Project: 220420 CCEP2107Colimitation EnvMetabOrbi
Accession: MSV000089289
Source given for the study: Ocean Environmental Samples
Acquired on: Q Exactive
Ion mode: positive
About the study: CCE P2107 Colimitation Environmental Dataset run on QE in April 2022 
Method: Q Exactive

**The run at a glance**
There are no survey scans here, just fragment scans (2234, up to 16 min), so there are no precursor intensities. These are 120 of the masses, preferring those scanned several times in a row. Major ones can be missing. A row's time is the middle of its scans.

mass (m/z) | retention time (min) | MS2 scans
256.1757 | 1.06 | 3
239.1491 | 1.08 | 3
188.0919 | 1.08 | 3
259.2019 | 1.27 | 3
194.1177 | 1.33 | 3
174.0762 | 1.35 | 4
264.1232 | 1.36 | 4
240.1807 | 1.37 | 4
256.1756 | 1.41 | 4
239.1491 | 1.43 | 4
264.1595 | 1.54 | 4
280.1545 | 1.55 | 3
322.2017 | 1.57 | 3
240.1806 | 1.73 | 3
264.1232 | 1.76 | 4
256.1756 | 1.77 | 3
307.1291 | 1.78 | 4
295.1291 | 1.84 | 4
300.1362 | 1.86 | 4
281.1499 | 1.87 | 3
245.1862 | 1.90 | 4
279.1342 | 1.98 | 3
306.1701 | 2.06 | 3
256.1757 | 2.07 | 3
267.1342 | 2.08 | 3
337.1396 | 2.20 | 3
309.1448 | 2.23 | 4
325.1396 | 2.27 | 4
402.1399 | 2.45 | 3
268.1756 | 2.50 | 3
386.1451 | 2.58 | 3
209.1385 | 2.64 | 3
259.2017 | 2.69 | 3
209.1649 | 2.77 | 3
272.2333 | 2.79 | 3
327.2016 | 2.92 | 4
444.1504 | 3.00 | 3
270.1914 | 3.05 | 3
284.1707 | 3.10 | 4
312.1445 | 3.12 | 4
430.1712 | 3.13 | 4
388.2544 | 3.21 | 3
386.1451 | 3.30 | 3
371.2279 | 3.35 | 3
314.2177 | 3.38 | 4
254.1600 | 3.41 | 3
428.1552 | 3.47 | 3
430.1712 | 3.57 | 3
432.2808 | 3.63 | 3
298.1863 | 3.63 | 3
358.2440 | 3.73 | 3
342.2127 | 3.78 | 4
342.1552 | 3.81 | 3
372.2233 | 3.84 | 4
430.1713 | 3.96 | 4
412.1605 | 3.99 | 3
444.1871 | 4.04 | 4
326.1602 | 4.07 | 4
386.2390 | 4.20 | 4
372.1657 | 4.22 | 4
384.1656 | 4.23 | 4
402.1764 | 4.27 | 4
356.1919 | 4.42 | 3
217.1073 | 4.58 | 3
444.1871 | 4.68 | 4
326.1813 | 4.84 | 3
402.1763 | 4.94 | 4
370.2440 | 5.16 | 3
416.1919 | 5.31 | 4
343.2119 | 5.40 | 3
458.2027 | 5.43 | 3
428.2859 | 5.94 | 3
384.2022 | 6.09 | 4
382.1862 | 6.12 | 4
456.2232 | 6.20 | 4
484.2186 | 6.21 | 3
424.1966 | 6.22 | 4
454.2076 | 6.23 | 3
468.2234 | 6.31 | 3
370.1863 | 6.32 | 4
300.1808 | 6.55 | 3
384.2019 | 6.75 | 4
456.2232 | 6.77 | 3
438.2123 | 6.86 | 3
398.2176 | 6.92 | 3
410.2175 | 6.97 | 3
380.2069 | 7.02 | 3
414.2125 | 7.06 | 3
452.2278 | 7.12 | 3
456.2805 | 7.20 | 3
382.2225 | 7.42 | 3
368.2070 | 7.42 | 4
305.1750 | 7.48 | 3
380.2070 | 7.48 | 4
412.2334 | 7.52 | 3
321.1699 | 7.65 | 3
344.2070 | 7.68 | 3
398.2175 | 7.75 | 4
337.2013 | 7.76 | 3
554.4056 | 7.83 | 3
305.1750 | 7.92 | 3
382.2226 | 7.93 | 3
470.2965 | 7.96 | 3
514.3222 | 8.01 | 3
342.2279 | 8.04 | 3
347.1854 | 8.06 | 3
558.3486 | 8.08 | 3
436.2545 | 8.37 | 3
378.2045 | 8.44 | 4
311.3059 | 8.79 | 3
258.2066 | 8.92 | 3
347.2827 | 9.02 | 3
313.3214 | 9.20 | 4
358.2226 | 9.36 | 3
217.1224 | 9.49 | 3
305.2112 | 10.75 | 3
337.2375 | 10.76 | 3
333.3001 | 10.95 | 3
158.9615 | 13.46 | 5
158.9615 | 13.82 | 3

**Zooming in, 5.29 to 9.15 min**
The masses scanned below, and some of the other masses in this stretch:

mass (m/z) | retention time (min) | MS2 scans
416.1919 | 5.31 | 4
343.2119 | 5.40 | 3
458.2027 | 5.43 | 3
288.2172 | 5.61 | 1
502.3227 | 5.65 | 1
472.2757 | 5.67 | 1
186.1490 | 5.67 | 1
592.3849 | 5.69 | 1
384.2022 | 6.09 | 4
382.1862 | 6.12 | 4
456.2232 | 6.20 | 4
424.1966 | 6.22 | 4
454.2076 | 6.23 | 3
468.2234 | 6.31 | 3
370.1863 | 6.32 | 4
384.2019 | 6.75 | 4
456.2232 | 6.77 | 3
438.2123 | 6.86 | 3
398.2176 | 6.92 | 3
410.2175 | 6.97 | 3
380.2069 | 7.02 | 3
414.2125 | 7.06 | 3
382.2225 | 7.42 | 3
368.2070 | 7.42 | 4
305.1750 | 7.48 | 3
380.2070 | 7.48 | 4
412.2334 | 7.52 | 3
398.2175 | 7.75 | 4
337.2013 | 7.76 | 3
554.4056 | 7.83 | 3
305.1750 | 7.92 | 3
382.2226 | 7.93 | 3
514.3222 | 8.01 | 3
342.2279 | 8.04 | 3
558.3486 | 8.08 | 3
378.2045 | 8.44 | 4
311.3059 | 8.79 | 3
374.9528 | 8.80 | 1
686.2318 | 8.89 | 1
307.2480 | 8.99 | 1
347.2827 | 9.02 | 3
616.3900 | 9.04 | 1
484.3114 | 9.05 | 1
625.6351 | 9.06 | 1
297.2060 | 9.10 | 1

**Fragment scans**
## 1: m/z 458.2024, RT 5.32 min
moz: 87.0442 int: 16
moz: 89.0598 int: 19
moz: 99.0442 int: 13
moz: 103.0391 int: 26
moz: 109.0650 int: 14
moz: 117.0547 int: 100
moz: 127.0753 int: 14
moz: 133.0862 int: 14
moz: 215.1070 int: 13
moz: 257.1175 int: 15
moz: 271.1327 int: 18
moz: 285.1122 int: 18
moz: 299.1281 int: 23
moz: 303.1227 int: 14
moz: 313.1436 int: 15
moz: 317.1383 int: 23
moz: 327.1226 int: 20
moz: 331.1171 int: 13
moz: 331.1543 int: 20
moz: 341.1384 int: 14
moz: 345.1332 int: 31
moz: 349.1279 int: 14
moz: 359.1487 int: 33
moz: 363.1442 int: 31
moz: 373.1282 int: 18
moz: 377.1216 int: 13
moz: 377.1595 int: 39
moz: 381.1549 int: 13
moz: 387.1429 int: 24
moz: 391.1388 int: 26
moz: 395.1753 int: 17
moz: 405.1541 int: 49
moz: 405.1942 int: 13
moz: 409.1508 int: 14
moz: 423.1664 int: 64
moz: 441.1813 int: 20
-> C21H32NO10+; most likely C21H28O10 as [M+NH4]+. No structure assigned.
Annotated peaks:
  87.0442 C4H7O2+
  89.0598 C4H9O2+
  99.0442 C5H7O2+
  103.0391 C4H7O3+
  109.0650 C7H9O+
  117.0547 C5H9O3+
  127.0753 C7H11O2+
  133.0862 C6H13O3+
  215.1070 C14H15O2+
  299.1281 C18H19O4+
  313.1436 C19H21O4+
  317.1383 C18H21O5+
  327.1226 C19H19O5+
  331.1171 C18H19O6+
  331.1543 C19H23O5+
  341.1384 C20H21O5+
  345.1332 C19H21O6+
  349.1279 C18H21O7+
  359.1487 C20H23O6+
  363.1442 C19H23O7+
  373.1282 C20H21O7+
  377.1595 C20H25O7+
  381.1549 C19H25O8+ (C2H7NO2 lost)
  391.1388 C20H23O8+
  405.1541 C21H25O8+ (2 H2O + NH3 lost)
  409.1508 C20H25O9+
  423.1664 C21H27O9+ (H2O + NH3 lost)

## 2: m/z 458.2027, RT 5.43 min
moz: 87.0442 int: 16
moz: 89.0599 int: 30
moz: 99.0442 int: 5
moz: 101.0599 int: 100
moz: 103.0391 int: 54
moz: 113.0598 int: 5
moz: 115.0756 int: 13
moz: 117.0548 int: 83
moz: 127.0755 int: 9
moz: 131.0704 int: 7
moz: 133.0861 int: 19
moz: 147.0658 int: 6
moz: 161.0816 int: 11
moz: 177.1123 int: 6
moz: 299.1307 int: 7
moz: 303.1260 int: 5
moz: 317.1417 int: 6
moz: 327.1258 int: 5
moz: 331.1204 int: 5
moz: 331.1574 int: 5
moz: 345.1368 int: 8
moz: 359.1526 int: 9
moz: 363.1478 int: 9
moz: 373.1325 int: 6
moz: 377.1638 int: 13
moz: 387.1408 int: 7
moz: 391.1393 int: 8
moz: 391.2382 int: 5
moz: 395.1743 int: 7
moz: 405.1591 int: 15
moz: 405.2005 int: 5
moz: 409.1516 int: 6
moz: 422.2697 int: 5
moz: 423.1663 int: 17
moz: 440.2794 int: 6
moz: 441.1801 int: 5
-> C21H32NO10+; most likely C21H28O10 as [M+NH4]+. No structure assigned. This scan alone may not settle the call.
Annotated peaks:
  87.0442 C4H7O2+
  89.0599 C4H9O2+
  99.0442 C5H7O2+
  101.0599 C5H9O2+
  103.0391 C4H7O3+
  113.0598 C6H9O2+
  115.0756 C6H11O2+
  117.0548 C5H9O3+
  127.0755 C7H11O2+
  131.0704 C6H11O3+
  133.0861 C6H13O3+
  147.0658 C6H11O4+
  161.0816 C7H13O4+
  177.1123 C8H17O4+
  391.1393 C20H23O8+
  423.1663 C21H27O9+ (H2O + NH3 lost)

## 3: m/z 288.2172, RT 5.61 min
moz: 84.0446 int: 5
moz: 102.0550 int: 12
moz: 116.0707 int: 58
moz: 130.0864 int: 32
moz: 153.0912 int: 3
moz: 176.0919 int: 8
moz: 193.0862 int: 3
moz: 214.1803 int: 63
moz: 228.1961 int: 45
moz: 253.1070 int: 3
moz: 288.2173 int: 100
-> Composition C15H30NO4+; not identified further.
Annotated peaks:
  84.0446 C4H6NO+
  102.0550 C4H8NO2+
  116.0707 C5H10NO2+
  130.0864 C6H12NO2+
  153.0912 C9H13O2+
  176.0919 C7H14NO4+
  214.1803 C12H24NO2+ (C3H6O2 lost)
  228.1961 C13H26NO2+ (C2H4O2 lost)
  288.2173 C15H30NO4+ precursor

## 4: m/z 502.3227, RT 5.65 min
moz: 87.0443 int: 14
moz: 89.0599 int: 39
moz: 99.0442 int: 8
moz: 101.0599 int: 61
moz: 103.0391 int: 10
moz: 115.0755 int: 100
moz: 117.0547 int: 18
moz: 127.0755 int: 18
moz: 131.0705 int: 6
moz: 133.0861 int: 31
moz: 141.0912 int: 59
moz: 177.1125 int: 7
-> C22H48NO11+; most likely C22H44O11 as [M+NH4]+. No structure assigned.
Annotated peaks:
  87.0443 C4H7O2+
  89.0599 C4H9O2+
  99.0442 C5H7O2+
  101.0599 C5H9O2+
  103.0391 C4H7O3+
  115.0755 C6H11O2+
  117.0547 C5H9O3+
  127.0755 C7H11O2+
  131.0705 C6H11O3+
  133.0861 C6H13O3+
  141.0912 C8H13O2+
  177.1125 C8H17O4+

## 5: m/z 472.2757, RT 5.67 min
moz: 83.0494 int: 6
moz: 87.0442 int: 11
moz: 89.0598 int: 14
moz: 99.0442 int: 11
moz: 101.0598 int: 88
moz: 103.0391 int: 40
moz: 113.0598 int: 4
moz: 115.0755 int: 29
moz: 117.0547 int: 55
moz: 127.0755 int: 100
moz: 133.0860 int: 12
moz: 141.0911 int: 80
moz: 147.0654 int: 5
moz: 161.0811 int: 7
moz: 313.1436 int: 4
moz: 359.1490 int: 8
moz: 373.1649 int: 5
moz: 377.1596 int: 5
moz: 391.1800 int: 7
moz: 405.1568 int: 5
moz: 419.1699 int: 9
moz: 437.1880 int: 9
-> C20H42NO11+; most likely C20H38O11 as [M+NH4]+. No structure assigned.
Annotated peaks:
  83.0494 C5H7O+
  87.0442 C4H7O2+
  89.0598 C4H9O2+
  99.0442 C5H7O2+
  101.0598 C5H9O2+
  103.0391 C4H7O3+
  113.0598 C6H9O2+
  115.0755 C6H11O2+
  117.0547 C5H9O3+
  127.0755 C7H11O2+
  133.0860 C6H13O3+
  141.0911 C8H13O2+
  147.0654 C6H11O4+
  161.0811 C7H13O4+

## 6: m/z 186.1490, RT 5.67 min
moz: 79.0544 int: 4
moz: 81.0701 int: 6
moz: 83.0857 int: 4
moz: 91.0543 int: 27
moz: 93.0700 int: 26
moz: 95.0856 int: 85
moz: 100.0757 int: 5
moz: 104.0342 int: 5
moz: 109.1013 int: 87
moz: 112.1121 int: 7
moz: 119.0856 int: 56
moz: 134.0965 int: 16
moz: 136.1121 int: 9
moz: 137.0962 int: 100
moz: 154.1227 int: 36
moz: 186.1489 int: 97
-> Composition C10H20NO2+; not identified further.
Annotated peaks:
  79.0544 C6H7+
  81.0701 C6H9+
  83.0857 C6H11+
  91.0543 C7H7+
  93.0700 C7H9+
  95.0856 C7H11+ (C3H9NO2 lost)
  100.0757 C5H10NO+ (C5H10O lost)
  109.1013 C8H13+ (C2H7NO2 lost)
  112.1121 C7H14N+ (C3H6O2 lost)
  119.0856 C9H11+
  134.0965 C9H12N+
  136.1121 C9H14N+
  137.0962 C9H13O+
  154.1227 C9H16NO+ (CH4O lost)
  186.1489 C10H20NO2+ precursor

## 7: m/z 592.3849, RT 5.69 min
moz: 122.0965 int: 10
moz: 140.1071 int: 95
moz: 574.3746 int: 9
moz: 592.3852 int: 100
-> Composition C33H54NO8+; not identified further.
Annotated peaks:
  122.0965 C8H12N+
  140.1071 C8H14NO+
  574.3746 C33H52NO7+ (H2O lost)
  592.3852 C33H54NO8+ precursor

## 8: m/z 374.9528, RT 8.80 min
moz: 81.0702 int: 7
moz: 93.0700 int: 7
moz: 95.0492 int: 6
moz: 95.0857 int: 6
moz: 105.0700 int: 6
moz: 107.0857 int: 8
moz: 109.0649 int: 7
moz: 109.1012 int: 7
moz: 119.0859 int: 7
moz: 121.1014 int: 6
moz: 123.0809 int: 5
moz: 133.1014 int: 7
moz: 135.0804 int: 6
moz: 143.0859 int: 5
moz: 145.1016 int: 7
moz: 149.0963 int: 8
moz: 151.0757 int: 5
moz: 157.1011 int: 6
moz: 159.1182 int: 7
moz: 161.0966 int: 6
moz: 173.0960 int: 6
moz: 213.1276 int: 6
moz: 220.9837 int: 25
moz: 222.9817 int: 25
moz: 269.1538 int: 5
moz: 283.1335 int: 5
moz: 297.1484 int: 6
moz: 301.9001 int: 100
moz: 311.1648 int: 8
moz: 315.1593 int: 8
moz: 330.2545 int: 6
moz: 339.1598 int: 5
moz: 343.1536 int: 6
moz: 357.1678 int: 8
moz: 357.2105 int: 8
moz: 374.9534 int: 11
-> Small ions: 173.0960 C12H13O+, 157.1011 C12H13+, 149.0963 C10H13O+, 145.1016 C11H13+, 143.0859 C11H11+, 135.0804 C9H11O+, 133.1014 C10H13+, 123.0809 C8H11O+, 121.1014 C9H13+, 119.0859 C9H11+, 109.1012 C8H13+, 109.0649 C7H9O+, 107.0857 C8H11+, 105.0700 C8H9+, 95.0857 C7H11+, 95.0492 C6H7O+, 93.0700 C7H9+, 81.0702 C6H9+. Ranked ion formulas (unconfirmed): C16H9BrClN2O2+, score 0.17. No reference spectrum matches.

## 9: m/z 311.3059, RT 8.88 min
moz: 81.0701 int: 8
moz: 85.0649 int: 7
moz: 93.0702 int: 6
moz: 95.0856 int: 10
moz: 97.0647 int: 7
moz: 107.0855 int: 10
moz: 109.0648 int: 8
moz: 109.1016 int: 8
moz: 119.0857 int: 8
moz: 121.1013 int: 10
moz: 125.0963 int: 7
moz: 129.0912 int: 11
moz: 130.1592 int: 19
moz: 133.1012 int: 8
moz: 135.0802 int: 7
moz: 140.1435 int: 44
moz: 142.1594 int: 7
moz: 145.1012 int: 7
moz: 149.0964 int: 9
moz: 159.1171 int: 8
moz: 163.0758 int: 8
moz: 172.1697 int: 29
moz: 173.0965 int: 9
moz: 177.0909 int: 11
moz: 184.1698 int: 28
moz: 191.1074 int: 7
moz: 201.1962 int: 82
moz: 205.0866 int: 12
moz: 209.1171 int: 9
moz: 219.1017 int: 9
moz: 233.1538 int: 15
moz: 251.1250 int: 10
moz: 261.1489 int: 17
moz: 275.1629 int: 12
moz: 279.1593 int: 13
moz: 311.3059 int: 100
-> C19H39N2O+; most likely C19H38N2O as [M+H]+. No structure assigned.
Annotated peaks:
  81.0701 C6H9+
  85.0649 C5H9O+
  93.0702 C7H9+
  95.0856 C7H11+
  97.0647 C6H9O+
  107.0855 C8H11+
  109.0648 C7H9O+
  109.1016 C8H13+
  119.0857 C9H11+
  121.1013 C9H13+
  125.0963 C8H13O+
  130.1592 C8H20N+
  133.1012 C10H13+
  135.0802 C9H11O+
  140.1435 C9H18N+
  142.1594 C9H20N+
  145.1012 C11H13+
  149.0964 C10H13O+
  159.1171 C12H15+
  172.1697 C10H22NO+
  184.1698 C11H22NO+
  201.1962 C11H25N2O+
  311.3059 C19H39N2O+ precursor

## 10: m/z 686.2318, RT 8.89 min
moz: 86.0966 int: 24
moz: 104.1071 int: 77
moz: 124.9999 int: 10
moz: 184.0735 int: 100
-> Small ions: 104.1071 C5H14NO+, 86.0966 C5H12N+. Possible markers: 104.1071 (choline). No formula scored well. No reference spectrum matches.

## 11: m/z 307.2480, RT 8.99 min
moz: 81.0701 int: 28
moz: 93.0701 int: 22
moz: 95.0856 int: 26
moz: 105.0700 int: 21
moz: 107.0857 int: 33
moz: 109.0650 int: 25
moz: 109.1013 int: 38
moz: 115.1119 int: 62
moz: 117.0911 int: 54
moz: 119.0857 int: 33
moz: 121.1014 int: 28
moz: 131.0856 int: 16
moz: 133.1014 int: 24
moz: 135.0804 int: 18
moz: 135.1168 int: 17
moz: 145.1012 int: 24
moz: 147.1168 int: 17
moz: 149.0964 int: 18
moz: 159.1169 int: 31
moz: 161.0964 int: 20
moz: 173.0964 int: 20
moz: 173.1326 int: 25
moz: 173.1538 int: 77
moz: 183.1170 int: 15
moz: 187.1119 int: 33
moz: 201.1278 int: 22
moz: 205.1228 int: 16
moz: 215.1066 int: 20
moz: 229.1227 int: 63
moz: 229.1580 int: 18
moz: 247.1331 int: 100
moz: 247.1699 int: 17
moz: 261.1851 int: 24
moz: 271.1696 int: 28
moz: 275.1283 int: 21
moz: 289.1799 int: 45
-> C16H35O5+; most likely C16H34O5 as [M+H]+. No structure assigned.
Chance of each structure for C16H34O5 [M+H]+:
  CCCCOCC(C)OCC(C)OCC(C)OCC(C)O (0.09)
  2-[2-[2-(2-butoxypropoxy)propoxy]propoxy]propan-1-ol, CCCCOC(C)COC(C)COC(C)COC(C)CO (0.04)
  other (0.87)
Annotated peaks:
  81.0701 C6H9+
  93.0701 C7H9+
  95.0856 C7H11+
  105.0700 C8H9+
  107.0857 C8H11+
  109.0650 C7H9O+
  109.1013 C8H13+
  115.1119 C7H15O+
  117.0911 C6H13O2+
  119.0857 C9H11+
  121.1014 C9H13+
  131.0856 C10H11+
  133.1014 C10H13+
  135.0804 C9H11O+
  135.1168 C10H15+
  145.1012 C11H13+
  147.1168 C11H15+
  149.0964 C10H13O+
  159.1169 C12H15+
  173.1538 C10H21O2+

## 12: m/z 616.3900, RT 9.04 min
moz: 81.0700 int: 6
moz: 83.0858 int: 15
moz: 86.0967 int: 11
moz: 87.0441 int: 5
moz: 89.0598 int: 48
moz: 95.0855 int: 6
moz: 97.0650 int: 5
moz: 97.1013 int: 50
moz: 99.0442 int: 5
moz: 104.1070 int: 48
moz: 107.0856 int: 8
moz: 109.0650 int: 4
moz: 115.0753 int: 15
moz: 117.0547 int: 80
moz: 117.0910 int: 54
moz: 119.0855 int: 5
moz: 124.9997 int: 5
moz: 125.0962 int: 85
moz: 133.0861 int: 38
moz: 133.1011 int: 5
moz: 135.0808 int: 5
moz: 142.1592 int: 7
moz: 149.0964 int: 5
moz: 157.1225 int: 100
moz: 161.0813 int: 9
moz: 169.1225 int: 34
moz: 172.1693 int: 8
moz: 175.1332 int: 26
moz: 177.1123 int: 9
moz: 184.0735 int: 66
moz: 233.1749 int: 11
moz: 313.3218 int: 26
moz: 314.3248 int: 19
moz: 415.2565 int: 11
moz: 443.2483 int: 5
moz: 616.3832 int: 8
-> Small ions: 172.1693 C10H22NO+, 169.1225 C10H17O2+, 161.0813 C7H13O4+, 157.1225 C9H17O2+, 142.1592 C9H20N+, 133.1011 C10H13+, 133.0861 C6H13O3+, 125.0962 C8H13O+, 117.0910 C6H13O2+, 117.0547 C5H9O3+, 115.0753 C6H11O2+, 107.0856 C8H11+, 104.1070 C5H14NO+, 99.0442 C5H7O2+, 97.1013 C7H13+, 97.0650 C6H9O+, 95.0855 C7H11+, 89.0598 C4H9O2+, 87.0441 C4H7O2+, 86.0967 C5H12N+, 83.0858 C6H11+, 81.0700 C6H9+. Possible markers: 133.0861 (polyethylene glycol unit), 104.1070 (choline), 89.0598 (polyethylene glycol unit). Ranked ion formulas (unconfirmed): C28H58NO13+, score 0.36. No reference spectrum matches.

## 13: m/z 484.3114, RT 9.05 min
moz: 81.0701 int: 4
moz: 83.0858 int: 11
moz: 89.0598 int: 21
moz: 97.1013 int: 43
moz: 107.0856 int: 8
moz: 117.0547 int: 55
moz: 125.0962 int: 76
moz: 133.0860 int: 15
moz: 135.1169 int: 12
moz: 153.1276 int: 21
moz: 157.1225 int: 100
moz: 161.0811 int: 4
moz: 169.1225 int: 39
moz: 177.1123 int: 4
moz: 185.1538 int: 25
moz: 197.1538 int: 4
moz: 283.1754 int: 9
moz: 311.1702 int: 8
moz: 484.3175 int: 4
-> C22H46NO10+; most likely C22H42O10 as [M+NH4]+. No structure assigned.
Annotated peaks:
  81.0701 C6H9+
  83.0858 C6H11+
  89.0598 C4H9O2+
  97.1013 C7H13+
  107.0856 C8H11+
  117.0547 C5H9O3+
  125.0962 C8H13O+
  133.0860 C6H13O3+
  135.1169 C10H15+
  153.1276 C10H17O+
  157.1225 C9H17O2+
  161.0811 C7H13O4+
  169.1225 C10H17O2+
  177.1123 C8H17O4+
  185.1538 C11H21O2+
  197.1538 C12H21O2+
  283.1754 C12H27O7+
  311.1702 C13H27O8+
  484.3175 C22H46NO10+ precursor

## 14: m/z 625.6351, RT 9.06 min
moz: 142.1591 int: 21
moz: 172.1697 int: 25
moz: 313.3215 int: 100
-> Best ion formula, uncertain: C38H81N4O2+.
Annotated peaks:
  142.1591 C9H20N+
  172.1697 C10H22NO+
  313.3215 C19H41N2O+

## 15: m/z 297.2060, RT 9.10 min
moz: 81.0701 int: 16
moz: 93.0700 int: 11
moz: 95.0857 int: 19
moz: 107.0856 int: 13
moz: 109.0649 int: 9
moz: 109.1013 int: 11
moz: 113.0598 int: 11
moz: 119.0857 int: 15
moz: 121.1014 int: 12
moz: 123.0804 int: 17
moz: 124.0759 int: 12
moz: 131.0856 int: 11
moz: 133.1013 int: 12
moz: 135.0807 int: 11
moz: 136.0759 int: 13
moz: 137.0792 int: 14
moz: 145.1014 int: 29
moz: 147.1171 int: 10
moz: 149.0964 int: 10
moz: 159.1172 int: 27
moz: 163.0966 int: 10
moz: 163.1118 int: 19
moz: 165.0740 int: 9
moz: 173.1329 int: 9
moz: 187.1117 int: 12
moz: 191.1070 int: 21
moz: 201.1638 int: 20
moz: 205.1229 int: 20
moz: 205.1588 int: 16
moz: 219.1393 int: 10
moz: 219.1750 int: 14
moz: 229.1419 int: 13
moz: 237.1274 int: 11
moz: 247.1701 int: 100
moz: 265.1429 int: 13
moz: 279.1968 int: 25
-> C17H29O4+; most likely C17H28O4 as [M+H]+. No structure assigned.
Annotated peaks:
  81.0701 C6H9+
  93.0700 C7H9+
  95.0857 C7H11+
  107.0856 C8H11+
  109.0649 C7H9O+
  109.1013 C8H13+
  113.0598 C6H9O2+
  119.0857 C9H11+
  121.1014 C9H13+
  123.0804 C8H11O+
  131.0856 C10H11+
  133.1013 C10H13+
  135.0807 C9H11O+
  145.1014 C11H13+
  147.1171 C11H15+
  149.0964 C10H13O+
  159.1172 C12H15+
  163.0966 C7H15O4+
  163.1118 C11H15O+
  201.1638 C15H21+
  205.1588 C14H21O+ (C3H8O3 lost)
  219.1750 C15H23O+ (C2H6O3 lost)
  247.1701 C16H23O2+
  279.1968 C17H27O3+ (H2O lost)

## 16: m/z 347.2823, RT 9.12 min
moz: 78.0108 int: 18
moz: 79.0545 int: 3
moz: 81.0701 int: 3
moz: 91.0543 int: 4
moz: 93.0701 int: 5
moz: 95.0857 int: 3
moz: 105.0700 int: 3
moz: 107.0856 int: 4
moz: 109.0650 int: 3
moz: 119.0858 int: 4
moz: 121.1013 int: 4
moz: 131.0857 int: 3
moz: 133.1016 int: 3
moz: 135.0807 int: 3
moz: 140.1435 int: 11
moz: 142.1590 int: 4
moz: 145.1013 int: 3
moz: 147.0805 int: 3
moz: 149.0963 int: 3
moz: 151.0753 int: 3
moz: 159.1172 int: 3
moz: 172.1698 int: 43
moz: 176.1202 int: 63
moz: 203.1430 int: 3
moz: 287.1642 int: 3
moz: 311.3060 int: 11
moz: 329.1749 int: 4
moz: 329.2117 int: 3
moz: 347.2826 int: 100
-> Precursor loses HCl to 311.3060. Small ions: 172.1698 C10H22NO+, 142.1590 C9H20N+, 140.1435 C9H18N+, 131.0857 C10H11+, 121.1013 C9H13+, 119.0858 C9H11+, 107.0856 C8H11+, 105.0700 C8H9+, 93.0701 C7H9+, 91.0543 C7H7+. No formula scored well. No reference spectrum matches.

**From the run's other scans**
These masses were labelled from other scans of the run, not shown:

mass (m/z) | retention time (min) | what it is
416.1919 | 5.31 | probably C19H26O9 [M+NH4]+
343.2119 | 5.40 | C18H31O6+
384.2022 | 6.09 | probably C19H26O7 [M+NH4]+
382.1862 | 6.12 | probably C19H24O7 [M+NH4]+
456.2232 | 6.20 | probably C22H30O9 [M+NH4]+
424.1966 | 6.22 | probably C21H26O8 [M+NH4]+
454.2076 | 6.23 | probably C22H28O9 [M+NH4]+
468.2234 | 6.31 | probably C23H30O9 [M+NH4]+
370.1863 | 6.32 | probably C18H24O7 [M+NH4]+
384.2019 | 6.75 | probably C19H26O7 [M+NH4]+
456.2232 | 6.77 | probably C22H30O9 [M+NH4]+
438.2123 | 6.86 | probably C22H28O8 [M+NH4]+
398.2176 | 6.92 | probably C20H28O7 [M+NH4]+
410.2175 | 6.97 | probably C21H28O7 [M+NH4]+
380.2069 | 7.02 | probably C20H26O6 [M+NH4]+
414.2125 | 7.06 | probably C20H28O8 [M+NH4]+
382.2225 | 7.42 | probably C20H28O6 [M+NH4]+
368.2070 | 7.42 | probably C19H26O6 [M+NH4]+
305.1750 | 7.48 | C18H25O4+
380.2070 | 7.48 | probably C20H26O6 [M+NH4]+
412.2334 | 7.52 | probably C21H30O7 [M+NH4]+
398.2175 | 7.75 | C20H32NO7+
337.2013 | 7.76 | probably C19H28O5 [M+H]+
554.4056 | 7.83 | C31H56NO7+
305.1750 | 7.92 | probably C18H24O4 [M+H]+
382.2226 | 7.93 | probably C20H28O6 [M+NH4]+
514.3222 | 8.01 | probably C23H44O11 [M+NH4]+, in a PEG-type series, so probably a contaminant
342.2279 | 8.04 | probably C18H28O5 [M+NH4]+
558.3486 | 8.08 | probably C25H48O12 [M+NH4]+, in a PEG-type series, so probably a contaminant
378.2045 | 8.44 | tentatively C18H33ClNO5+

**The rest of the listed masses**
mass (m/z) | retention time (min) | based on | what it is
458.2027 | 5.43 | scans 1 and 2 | probably C21H28O10 [M+NH4]+
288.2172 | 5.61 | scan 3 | C15H30NO4+
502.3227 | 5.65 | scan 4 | probably C22H44O11 [M+NH4]+, in a PEG-type series, so probably a contaminant
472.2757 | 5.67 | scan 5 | probably C20H38O11 [M+NH4]+
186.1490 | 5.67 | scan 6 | C10H20NO2+
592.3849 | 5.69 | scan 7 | C33H54NO8+
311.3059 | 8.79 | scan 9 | probably C19H38N2O [M+H]+
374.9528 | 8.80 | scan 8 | unassigned
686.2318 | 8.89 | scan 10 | unassigned
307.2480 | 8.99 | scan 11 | probably C16H34O5 [M+H]+
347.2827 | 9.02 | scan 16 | unassigned
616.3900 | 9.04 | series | likely an ethoxylated polymer, one of a series with steps of C2H4O
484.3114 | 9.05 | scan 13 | probably C22H42O10 [M+NH4]+, in a PEG-type series, so probably a contaminant
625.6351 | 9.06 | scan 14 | tentatively C38H81N4O2+
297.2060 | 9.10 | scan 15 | probably C17H28O4 [M+H]+